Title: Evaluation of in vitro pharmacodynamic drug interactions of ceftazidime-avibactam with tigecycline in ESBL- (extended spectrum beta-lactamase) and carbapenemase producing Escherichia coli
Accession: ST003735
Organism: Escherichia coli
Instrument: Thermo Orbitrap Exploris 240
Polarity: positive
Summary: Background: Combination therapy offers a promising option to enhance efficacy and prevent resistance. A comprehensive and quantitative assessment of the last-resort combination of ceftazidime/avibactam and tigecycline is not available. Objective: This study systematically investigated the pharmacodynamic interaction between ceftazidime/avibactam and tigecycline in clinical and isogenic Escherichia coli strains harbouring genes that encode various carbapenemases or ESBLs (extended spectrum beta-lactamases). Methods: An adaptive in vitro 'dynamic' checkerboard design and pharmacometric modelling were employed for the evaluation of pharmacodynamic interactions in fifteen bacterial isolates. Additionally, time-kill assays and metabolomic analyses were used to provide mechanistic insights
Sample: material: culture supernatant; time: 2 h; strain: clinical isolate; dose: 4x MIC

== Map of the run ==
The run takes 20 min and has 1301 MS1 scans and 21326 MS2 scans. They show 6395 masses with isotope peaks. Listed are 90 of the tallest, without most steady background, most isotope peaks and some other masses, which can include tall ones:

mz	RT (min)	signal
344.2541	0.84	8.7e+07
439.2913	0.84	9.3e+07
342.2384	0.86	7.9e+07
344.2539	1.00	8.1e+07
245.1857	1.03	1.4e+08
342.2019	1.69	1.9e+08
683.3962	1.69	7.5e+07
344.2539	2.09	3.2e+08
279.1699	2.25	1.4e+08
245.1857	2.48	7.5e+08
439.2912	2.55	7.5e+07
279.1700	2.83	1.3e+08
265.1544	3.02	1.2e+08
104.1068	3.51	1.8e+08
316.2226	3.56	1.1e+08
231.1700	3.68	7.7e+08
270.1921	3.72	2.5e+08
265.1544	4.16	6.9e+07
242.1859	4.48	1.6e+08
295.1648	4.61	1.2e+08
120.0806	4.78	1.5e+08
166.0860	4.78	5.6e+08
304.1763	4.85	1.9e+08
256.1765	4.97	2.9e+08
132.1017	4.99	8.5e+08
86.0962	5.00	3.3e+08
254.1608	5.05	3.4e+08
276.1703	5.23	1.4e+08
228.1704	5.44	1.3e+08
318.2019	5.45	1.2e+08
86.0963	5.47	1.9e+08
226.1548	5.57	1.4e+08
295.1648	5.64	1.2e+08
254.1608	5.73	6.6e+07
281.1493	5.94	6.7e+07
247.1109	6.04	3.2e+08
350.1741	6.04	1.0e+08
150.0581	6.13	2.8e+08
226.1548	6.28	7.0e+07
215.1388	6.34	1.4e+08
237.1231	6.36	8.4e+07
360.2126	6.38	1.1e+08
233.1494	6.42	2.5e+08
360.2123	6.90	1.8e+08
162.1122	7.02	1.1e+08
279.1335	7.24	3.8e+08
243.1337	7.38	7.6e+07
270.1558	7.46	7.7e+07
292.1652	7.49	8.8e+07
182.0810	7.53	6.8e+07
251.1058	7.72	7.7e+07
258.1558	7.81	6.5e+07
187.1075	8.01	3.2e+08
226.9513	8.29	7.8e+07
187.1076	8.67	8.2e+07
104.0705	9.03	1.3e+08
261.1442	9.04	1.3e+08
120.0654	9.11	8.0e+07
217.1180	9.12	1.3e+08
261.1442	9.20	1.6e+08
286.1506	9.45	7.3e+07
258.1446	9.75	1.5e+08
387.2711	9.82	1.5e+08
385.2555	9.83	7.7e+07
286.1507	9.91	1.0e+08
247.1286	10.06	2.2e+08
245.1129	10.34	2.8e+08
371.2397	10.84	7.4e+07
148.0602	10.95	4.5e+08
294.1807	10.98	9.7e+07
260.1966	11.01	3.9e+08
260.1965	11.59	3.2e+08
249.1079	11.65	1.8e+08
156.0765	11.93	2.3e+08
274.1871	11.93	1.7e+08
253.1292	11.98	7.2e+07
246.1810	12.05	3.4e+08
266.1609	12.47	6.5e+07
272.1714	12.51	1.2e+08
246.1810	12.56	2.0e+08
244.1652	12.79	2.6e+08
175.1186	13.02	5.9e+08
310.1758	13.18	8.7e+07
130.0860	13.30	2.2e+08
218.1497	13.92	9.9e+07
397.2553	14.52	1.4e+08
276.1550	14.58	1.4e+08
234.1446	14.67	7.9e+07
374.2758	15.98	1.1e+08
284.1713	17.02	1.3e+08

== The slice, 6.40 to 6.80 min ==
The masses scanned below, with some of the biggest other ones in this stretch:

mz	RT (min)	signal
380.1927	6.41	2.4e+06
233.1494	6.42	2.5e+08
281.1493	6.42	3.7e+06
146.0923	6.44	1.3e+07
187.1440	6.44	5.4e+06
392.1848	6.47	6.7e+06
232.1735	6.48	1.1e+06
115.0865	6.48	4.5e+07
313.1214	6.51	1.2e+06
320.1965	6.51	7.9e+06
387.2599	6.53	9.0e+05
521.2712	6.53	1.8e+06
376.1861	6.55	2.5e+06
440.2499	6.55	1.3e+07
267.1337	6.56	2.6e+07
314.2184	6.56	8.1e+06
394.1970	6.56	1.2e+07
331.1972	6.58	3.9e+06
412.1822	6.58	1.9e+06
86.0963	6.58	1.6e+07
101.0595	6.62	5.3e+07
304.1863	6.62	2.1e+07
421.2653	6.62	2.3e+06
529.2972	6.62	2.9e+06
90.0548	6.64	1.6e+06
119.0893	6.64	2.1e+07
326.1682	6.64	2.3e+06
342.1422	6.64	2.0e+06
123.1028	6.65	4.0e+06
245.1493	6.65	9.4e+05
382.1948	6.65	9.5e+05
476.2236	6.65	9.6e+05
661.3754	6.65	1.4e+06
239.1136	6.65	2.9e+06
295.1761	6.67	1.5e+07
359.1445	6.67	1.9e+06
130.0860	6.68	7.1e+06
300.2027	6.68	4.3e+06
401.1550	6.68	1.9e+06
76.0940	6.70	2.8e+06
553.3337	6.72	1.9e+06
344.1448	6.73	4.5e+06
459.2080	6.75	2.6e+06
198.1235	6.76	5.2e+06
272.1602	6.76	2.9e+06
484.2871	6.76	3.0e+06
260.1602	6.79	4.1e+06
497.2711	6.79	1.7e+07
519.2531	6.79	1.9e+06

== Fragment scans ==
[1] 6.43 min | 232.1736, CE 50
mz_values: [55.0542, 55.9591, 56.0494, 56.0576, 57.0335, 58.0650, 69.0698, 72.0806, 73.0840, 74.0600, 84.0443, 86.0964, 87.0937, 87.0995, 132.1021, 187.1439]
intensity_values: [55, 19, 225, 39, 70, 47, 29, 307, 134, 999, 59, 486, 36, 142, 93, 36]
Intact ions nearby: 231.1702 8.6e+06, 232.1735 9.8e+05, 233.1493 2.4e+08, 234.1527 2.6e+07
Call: [M+H]+ of C11H22N2O3; a weak lead is H-Ile-Val-OH, CCC(C)C(N)C(=O)NC(C(=O)O)C(C)C or something close to it. Confidence 0.65. Class: Carboxylic acids and derivatives. What was isolated is the M+1 isotope of that ion.

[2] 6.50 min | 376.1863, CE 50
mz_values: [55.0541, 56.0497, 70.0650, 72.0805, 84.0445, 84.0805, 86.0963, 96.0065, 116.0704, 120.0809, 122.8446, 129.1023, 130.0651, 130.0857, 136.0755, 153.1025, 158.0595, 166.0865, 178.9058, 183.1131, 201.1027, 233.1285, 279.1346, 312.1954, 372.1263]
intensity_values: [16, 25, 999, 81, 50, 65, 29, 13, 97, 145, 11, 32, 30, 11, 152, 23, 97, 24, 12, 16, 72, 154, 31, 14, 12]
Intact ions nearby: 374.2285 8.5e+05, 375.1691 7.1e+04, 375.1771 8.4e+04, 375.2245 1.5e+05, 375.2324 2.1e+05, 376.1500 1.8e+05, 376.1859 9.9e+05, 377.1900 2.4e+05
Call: [M+H]+ of C19H25N3O5; a weak lead is Pro-Tyr-Pro, O=C(NC(Cc1ccc(O)cc1)C(=O)N1CCCC1C(=O)O)C1CCCN1 or something close to it. Confidence 0.51.
Structure candidates for C19H25N3O5 [M+H]+, most likely first:
- Pro-Tyr-Pro, O=C(NC(Cc1ccc(O)cc1)C(=O)N1CCCC1C(=O)O)C1CCCN1 (0.24)
- other (0.76)
Assigned peaks:
- m/z 70.0650 C4H8N+
- m/z 72.0805 C4H10N+
- m/z 84.0445 C4H6NO+
- m/z 84.0805 C5H10N+
- m/z 116.0704 C5H10NO2+
- m/z 120.0809 C8H10N+
- m/z 136.0755 C8H10NO+
- m/z 158.0595 C10H8NO+
- m/z 201.1027 C12H13N2O+
- m/z 233.1285 C13H17N2O2+

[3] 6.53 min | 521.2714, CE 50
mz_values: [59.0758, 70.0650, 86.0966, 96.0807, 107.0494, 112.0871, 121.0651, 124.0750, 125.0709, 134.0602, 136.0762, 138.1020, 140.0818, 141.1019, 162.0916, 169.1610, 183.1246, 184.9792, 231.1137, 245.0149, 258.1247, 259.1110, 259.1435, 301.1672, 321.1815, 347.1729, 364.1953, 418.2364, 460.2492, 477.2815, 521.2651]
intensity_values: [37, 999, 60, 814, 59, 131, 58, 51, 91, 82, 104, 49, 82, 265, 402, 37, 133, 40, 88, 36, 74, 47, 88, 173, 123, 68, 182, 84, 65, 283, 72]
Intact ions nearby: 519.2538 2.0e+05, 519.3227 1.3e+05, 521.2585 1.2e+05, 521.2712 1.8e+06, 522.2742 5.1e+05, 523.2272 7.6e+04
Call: Precursor loses CO2 to 477.2815. Fragments with one fitting formula: 141.1019 C7H13N2O+, 140.0818 C6H10N3O+, 125.0709 C6H9N2O+, 121.0651 C8H9O+, 112.0871 C5H10N3+, 107.0494 C7H7O+, 96.0807 C6H10N+, 86.0966 C5H12N+, 70.0650 C4H8N+. Formula: undetermined. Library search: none.

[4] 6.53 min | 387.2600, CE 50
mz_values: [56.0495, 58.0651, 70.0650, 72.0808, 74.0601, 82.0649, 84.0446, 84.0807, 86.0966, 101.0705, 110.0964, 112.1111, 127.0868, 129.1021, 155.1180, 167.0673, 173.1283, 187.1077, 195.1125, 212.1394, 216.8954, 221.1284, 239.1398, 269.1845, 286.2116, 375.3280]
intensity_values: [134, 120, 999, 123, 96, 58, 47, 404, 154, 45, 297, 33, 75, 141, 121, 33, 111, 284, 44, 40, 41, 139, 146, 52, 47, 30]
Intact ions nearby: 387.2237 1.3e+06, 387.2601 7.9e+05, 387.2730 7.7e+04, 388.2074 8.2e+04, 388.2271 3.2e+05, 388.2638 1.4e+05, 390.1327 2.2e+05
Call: Tentative composition C18H35N4O5+. Confidence 0.53. The spectrum may be mixed.
Assigned peaks:
- m/z 56.0495 C3H6N+
- m/z 58.0651 C3H8N+
- m/z 70.0650 C4H8N+
- m/z 72.0808 C4H10N+
- m/z 74.0601 C3H8NO+
- m/z 82.0649 C5H8N+
- m/z 84.0446 C4H6NO+
- m/z 84.0807 C5H10N+
- m/z 86.0966 C5H12N+
- m/z 101.0705 C4H9N2O+
- m/z 110.0964 C7H12N+
- m/z 127.0868 C6H11N2O+
- m/z 129.1021 C6H13N2O+
- m/z 155.1180 C8H15N2O+
- m/z 173.1283 C8H17N2O2+
- m/z 187.1077 C8H15N2O3+
- m/z 195.1125 C10H15N2O2+
- m/z 286.2116 C14H28N3O3+

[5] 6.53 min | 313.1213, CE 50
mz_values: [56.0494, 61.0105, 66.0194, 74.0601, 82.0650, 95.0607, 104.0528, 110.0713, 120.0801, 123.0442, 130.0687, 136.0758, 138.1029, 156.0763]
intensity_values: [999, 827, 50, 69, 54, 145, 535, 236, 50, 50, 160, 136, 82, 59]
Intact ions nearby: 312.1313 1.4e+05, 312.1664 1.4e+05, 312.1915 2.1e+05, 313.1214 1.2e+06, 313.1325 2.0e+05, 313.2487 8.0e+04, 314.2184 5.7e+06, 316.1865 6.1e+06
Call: [M+H]+ of C14H20N2O4S; probably Methionyl-tyrosine, CSCCC(N)C(=O)NC(Cc1ccc(O)cc1)C(=O)O or a near isomer. Confidence 0.74. Class: Carboxylic acids and derivatives.
Assigned peaks:
- m/z 56.0494 C3H6N+
- m/z 61.0105 C2H5S+
- m/z 74.0601 C3H8NO+
- m/z 82.0650 C5H8N+
- m/z 95.0607 C5H7N2+
- m/z 104.0528 C4H10NS+
- m/z 120.0801 C8H10N+
- m/z 123.0442 C7H7O2+
- m/z 130.0687 C6H12NS+
- m/z 136.0758 C8H10NO+

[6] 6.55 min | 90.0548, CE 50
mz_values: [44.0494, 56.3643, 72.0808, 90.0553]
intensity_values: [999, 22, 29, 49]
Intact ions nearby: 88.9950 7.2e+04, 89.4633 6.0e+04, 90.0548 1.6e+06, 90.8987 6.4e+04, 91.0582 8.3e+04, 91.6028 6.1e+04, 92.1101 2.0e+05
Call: Ion formula C3H8NO2+; adduct and structure open. Confidence 1.00. Class: Carboxylic acids and derivatives. Possibly formed in the source.
Assigned peaks:
- m/z 44.0494 C2H6N+
- m/z 90.0553 C3H8NO2+ (precursor)

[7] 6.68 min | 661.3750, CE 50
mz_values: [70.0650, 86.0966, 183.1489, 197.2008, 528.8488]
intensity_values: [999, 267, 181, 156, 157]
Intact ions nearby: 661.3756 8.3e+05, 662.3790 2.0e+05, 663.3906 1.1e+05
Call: Fragments with one fitting formula: 86.0966 C5H12N+, 70.0650 C4H8N+. Formula candidates: C28H57N2O15+, score 0.13. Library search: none.

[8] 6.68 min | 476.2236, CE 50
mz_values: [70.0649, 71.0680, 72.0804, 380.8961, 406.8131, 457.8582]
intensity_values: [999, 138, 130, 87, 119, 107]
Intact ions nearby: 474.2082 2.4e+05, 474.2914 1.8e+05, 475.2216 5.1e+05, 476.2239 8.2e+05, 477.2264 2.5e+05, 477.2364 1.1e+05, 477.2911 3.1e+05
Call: Tentative composition C20H35N4O7S+. What was isolated is the M+1 isotope of that ion. Confidence 0.66.

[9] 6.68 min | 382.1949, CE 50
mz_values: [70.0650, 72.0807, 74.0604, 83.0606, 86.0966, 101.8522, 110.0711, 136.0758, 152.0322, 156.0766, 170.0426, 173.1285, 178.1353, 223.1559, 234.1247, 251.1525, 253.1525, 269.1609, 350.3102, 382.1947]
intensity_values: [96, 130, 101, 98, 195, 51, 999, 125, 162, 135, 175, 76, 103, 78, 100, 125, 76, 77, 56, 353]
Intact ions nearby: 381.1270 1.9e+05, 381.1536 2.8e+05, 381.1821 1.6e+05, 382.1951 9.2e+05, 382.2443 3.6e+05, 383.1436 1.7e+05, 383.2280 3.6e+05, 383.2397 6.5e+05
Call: Ion C16H29N3NaO6+, likely [M+Na]+ of C16H29N3O6; structure open. Confidence 0.93.
Structure candidates for C16H29N3O6 [M+Na]+, most likely first:
- Ile-Val-Glu, CCC(C)C(N)C(=O)NC(C(=O)NC(CCC(=O)O)C(=O)O)C(C)C (0.14)
- Leu-Val-Glu, CC(C)CC(N)C(=O)NC(C(=O)NC(CCC(=O)O)C(=O)O)C(C)C (0.09)
- other (0.77)
Assigned peaks:
- m/z 70.0650 C4H8N+
- m/z 72.0807 C4H10N+
- m/z 74.0604 C3H8NO+
- m/z 83.0606 C4H7N2+
- m/z 86.0966 C5H12N+
- m/z 110.0711 C5H8N3+
- m/z 136.0758 C8H10NO+
- m/z 152.0322 C5H7NNaO3+
- m/z 156.0766 C6H10N3O2+
- m/z 170.0426 C5H9NNaO4+
- m/z 173.1285 C8H17N2O2+
- m/z 178.1353 C12H18O+•
- m/z 253.1525 C11H22N2NaO3+
- m/z 382.1947 C16H29N3NaO6+ (precursor)

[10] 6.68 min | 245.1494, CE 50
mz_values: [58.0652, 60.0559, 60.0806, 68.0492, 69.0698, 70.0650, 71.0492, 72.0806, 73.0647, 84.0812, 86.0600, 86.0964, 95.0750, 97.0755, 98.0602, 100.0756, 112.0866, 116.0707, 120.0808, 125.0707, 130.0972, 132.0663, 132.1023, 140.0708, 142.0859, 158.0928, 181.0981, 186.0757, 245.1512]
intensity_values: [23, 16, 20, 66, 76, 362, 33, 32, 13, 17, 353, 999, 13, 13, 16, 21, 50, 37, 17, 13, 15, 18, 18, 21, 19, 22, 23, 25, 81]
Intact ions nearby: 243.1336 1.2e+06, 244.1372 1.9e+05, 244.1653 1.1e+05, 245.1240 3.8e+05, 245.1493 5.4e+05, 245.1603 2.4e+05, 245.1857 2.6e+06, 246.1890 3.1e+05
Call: Ion C11H21N2O4+, likely [M+H]+ of C11H20N2O4; structure open. Confidence 0.85. Class: Carboxylic acids and derivatives. The spectrum may be mixed.
Assigned peaks:
- m/z 68.0492 C4H6N+
- m/z 69.0698 C5H9+
- m/z 70.0650 C4H8N+
- m/z 86.0600 C4H8NO+
- m/z 86.0964 C5H12N+
- m/z 245.1512 C11H21N2O4+ (precursor)

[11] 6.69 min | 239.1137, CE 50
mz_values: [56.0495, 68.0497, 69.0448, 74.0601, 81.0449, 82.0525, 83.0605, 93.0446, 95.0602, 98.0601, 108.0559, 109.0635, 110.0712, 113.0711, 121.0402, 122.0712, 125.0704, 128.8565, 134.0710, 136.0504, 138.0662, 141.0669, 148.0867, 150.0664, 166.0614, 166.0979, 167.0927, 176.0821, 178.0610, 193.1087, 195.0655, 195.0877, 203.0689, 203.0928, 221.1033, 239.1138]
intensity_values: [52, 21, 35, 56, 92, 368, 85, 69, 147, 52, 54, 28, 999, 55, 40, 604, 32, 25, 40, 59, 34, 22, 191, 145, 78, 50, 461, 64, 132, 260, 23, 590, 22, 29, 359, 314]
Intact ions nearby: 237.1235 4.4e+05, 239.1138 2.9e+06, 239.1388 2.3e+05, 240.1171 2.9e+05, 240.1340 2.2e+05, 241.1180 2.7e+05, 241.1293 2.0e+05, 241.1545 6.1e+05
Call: Ion formula C10H15N4O3+; adduct and structure open. Confidence 0.99. Class: Carboxylic acids and derivatives. Possibly formed in the source.
Assigned peaks:
- m/z 56.0495 C3H6N+
- m/z 74.0601 C3H8NO+
- m/z 81.0449 C4H5N2+
- m/z 83.0605 C4H7N2+
- m/z 93.0446 C5H5N2+
- m/z 95.0602 C5H7N2+
- m/z 98.0601 C5H8NO+
- m/z 108.0559 C5H6N3+
- m/z 110.0712 C5H8N3+
- m/z 113.0711 C5H9N2O+
- m/z 122.0712 C6H8N3+
- m/z 134.0710 C7H8N3+
- m/z 136.0504 C6H6N3O+
- m/z 148.0867 C8H10N3+
- m/z 150.0664 C7H8N3O+
- m/z 166.0614 C7H8N3O2+
- m/z 166.0979 C8H12N3O+
- m/z 167.0927 C7H11N4O+
- m/z 176.0821 C9H10N3O+
- m/z 178.0610 C8H8N3O2+
- m/z 193.1087 C9H13N4O+
- m/z 195.0877 C8H11N4O2+
- m/z 221.1033 C10H13N4O2+
- m/z 239.1138 C10H15N4O3+ (precursor)

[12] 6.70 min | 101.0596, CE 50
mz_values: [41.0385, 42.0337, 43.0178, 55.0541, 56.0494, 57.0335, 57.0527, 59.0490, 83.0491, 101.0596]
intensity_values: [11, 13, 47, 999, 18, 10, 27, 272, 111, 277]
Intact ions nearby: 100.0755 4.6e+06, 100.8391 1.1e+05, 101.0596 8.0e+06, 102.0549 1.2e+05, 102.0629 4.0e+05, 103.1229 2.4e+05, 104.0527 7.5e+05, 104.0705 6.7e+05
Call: Ion formula C5H9O2+; adduct and structure open. Confidence 1.00.
Assigned peaks:
- m/z 43.0178 C2H3O+
- m/z 55.0541 C4H7+
- m/z 59.0490 C3H7O+
- m/z 83.0491 C5H7O+
- m/z 101.0596 C5H9O2+ (precursor)

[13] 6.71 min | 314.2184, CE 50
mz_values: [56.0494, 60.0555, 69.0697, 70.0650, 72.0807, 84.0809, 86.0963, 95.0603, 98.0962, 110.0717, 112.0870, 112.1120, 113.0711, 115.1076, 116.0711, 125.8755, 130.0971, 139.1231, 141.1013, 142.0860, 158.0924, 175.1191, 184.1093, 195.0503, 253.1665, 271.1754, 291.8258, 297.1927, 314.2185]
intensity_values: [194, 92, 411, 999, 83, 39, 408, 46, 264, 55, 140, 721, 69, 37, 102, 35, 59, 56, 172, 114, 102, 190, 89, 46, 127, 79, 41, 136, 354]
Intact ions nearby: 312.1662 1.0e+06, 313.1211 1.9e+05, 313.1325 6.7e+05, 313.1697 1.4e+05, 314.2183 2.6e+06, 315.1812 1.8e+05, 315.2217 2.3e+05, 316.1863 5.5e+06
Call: Ion C14H28N5O3+, likely [M+H]+ of C14H27N5O3; structure open. Confidence 0.81. Class: Carboxylic acids and derivatives.
Assigned peaks:
- m/z 56.0494 C3H6N+
- m/z 69.0697 C5H9+
- m/z 70.0650 C4H8N+
- m/z 72.0807 C4H10N+
- m/z 86.0963 C5H12N+
- m/z 95.0603 C5H7N2+
- m/z 98.0962 C6H12N+
- m/z 110.0717 C5H8N3+
- m/z 112.0870 C5H10N3+
- m/z 112.1120 C7H14N+
- m/z 113.0711 C5H9N2O+
- m/z 116.0711 C5H10NO2+
- m/z 130.0971 C5H12N3O+
- m/z 139.1231 C8H15N2+
- m/z 141.1013 C7H13N2O+
- m/z 142.0860 C7H12NO2+
- m/z 158.0924 C6H12N3O2+
- m/z 175.1191 C6H15N4O2+
- m/z 253.1665 C12H21N4O2+
- m/z 271.1754 C12H23N4O3+
- m/z 297.1927 C14H25N4O3+
- m/z 314.2185 C14H28N5O3+ (precursor)

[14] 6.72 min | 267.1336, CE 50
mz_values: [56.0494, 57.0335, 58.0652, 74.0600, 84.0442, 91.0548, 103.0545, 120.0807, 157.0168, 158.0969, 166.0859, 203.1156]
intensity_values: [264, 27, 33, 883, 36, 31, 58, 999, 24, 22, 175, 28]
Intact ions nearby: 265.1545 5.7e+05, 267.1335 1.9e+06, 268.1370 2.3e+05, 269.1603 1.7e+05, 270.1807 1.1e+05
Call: [M+H]+ of C13H18N2O4. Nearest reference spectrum H-Thr-Phe-OH, CC(O)C(N)C(=O)NC(Cc1ccccc1)C(=O)O; the fit is partial, so an isomer is as likely. (Carboxylic acids and derivatives).
Assigned peaks:
- m/z 56.0494 C3H6N+
- m/z 57.0335 C3H5O+
- m/z 58.0652 C3H8N+
- m/z 74.0600 C3H8NO+
- m/z 84.0442 C4H6NO+
- m/z 91.0548 C7H7+
- m/z 120.0807 C8H10N+
- m/z 158.0969 C11H12N+
- m/z 166.0859 C9H12NO2+

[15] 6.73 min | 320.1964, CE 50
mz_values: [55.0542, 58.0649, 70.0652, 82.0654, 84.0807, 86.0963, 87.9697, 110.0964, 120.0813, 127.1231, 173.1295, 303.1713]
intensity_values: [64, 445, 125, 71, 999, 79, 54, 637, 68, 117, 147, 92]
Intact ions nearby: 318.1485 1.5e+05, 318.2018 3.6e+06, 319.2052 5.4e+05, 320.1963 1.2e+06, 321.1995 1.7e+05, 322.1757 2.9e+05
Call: Ion C17H26N3O3+, likely [M+H]+ of C17H25N3O3; structure open. Confidence 0.95. Class: Carboxylic acids and derivatives.
Assigned peaks:
- m/z 55.0542 C4H7+
- m/z 58.0649 C3H8N+
- m/z 70.0652 C4H8N+
- m/z 82.0654 C5H8N+
- m/z 84.0807 C5H10N+
- m/z 86.0963 C5H12N+
- m/z 110.0964 C7H12N+
- m/z 120.0813 C8H10N+
- m/z 127.1231 C7H15N2+

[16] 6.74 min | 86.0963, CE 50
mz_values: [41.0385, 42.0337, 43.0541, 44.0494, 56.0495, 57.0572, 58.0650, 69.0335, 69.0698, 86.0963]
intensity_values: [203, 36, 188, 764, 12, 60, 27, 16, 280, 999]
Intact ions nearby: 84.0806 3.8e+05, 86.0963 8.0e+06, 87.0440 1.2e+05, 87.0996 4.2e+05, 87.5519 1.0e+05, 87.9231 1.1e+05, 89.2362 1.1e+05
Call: Ion formula C5H12N+; adduct and structure open. Possibly formed in the source. Confidence 1.00.
Assigned peaks:
- m/z 41.0385 C3H5+
- m/z 42.0337 C2H4N+
- m/z 43.0541 C3H7+
- m/z 44.0494 C2H6N+
- m/z 69.0698 C5H9+
- m/z 86.0963 C5H12N+ (precursor)

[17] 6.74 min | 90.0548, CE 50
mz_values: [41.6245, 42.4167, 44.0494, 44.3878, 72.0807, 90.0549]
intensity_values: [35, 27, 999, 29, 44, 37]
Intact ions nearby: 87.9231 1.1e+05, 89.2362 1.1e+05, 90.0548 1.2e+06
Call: [M+H]+ of C3H7NO2; best candidate, uncertain: Alanine, CC(N)C(=O)O. Confidence 0.51. Class: Carboxylic acids and derivatives.
Structure candidates for C3H7NO2 [M+H]+, most likely first:
- Alanine, CC(N)C(=O)O (0.51)
- Sarcosine, CNCC(=O)O (0.13)
- other (0.36)
Assigned peaks:
- m/z 44.0494 C2H6N+
- m/z 90.0549 C3H8NO2+ (precursor)

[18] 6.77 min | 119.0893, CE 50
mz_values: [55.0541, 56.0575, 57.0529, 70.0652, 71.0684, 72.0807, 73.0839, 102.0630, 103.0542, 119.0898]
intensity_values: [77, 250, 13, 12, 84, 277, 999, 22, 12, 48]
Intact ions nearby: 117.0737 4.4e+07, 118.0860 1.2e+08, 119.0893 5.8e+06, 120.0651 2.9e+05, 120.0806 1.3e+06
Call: Tentative composition C5H12NO2+. What was isolated is the M+1 isotope of that ion.

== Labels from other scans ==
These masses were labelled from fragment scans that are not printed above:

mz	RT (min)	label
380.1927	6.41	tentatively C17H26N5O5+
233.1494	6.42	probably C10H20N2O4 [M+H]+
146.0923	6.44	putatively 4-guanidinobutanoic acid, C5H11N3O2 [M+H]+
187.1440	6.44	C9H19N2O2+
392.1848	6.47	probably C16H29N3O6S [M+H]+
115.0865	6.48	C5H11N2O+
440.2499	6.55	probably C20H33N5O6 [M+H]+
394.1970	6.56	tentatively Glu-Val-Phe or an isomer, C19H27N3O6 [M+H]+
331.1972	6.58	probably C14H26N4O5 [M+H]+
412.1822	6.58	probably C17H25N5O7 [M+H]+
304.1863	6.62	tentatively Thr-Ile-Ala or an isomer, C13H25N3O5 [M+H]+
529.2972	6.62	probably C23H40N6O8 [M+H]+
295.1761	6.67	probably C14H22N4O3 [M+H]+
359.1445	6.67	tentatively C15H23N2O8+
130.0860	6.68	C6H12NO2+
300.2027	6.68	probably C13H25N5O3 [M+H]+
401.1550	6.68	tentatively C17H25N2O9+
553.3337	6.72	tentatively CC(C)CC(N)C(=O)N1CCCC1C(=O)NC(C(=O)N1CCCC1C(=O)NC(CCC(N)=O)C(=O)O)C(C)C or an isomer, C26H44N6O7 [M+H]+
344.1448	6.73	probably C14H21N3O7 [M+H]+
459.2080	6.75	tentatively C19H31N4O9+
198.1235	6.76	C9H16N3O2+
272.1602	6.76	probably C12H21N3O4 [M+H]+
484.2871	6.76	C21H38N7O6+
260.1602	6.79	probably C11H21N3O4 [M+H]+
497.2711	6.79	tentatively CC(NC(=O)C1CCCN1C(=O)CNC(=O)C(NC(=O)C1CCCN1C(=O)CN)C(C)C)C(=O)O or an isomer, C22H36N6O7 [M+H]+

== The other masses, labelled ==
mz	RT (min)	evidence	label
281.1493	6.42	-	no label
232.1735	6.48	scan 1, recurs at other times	perhaps an isotope peak of C11H23N2O3+ (perhaps background, or a peak's tail)
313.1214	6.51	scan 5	likely Methionyl-tyrosine or an isomer, C14H20N2O4S [M+H]+
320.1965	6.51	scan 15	probably C17H25N3O3 [M+H]+
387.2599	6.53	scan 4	tentatively C18H35N4O5+ (the spectrum may be mixed)
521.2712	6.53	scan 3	no label
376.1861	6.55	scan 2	tentatively Pro-Tyr-Pro or an isomer, C19H25N3O5 [M+H]+
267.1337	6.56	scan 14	tentatively H-Thr-Phe-OH or an isomer, C13H18N2O4 [M+H]+
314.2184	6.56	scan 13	probably C14H27N5O3 [M+H]+
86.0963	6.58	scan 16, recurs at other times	C5H12N+ (perhaps background, or a peak's tail)
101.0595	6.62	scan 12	C5H9O2+
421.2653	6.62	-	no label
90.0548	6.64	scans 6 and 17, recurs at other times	tentatively Alanine, C3H7NO2 [M+H]+ (perhaps background, or a peak's tail)
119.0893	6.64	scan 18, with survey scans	probably an isotope peak of 118.0860
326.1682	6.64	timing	probably [M+Na]+ of the molecule that gives 304.1863 (tentatively Thr-Ile-Ala or an isomer)
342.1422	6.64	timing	probably [M+K]+ of the molecule that gives 304.1863 (tentatively Thr-Ile-Ala or an isomer)
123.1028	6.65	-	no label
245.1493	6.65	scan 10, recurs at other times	probably C11H20N2O4 [M+H]+ (the spectrum may be mixed) (perhaps background, or a peak's tail)
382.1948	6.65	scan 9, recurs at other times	probably C16H29N3O6 [M+Na]+ (perhaps background, or a peak's tail)
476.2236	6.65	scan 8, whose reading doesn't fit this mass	no label
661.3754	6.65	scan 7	no label
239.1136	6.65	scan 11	C10H15N4O3+
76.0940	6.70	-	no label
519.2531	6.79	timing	probably [M+Na]+ of the molecule that gives 497.2711 (C22H36N6O7)

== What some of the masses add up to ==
- At 6.62 min, 3 masses probably come from one molecule, tentatively Thr-Ile-Ala or an isomer (C13H25N3O5): 304.1863 [M+H]+, 326.1682 [M+Na]+ and 342.1422 [M+K]+.
- At 6.79 min, 2 masses probably come from one molecule, tentatively CC(NC(=O)C1CCCN1C(=O)CNC(=O)C(NC(=O)C1CCCN1C(=O)CN)C(C)C)C(=O)O or an isomer (C22H36N6O7): 497.2711 [M+H]+ and 519.2531 [M+Na]+.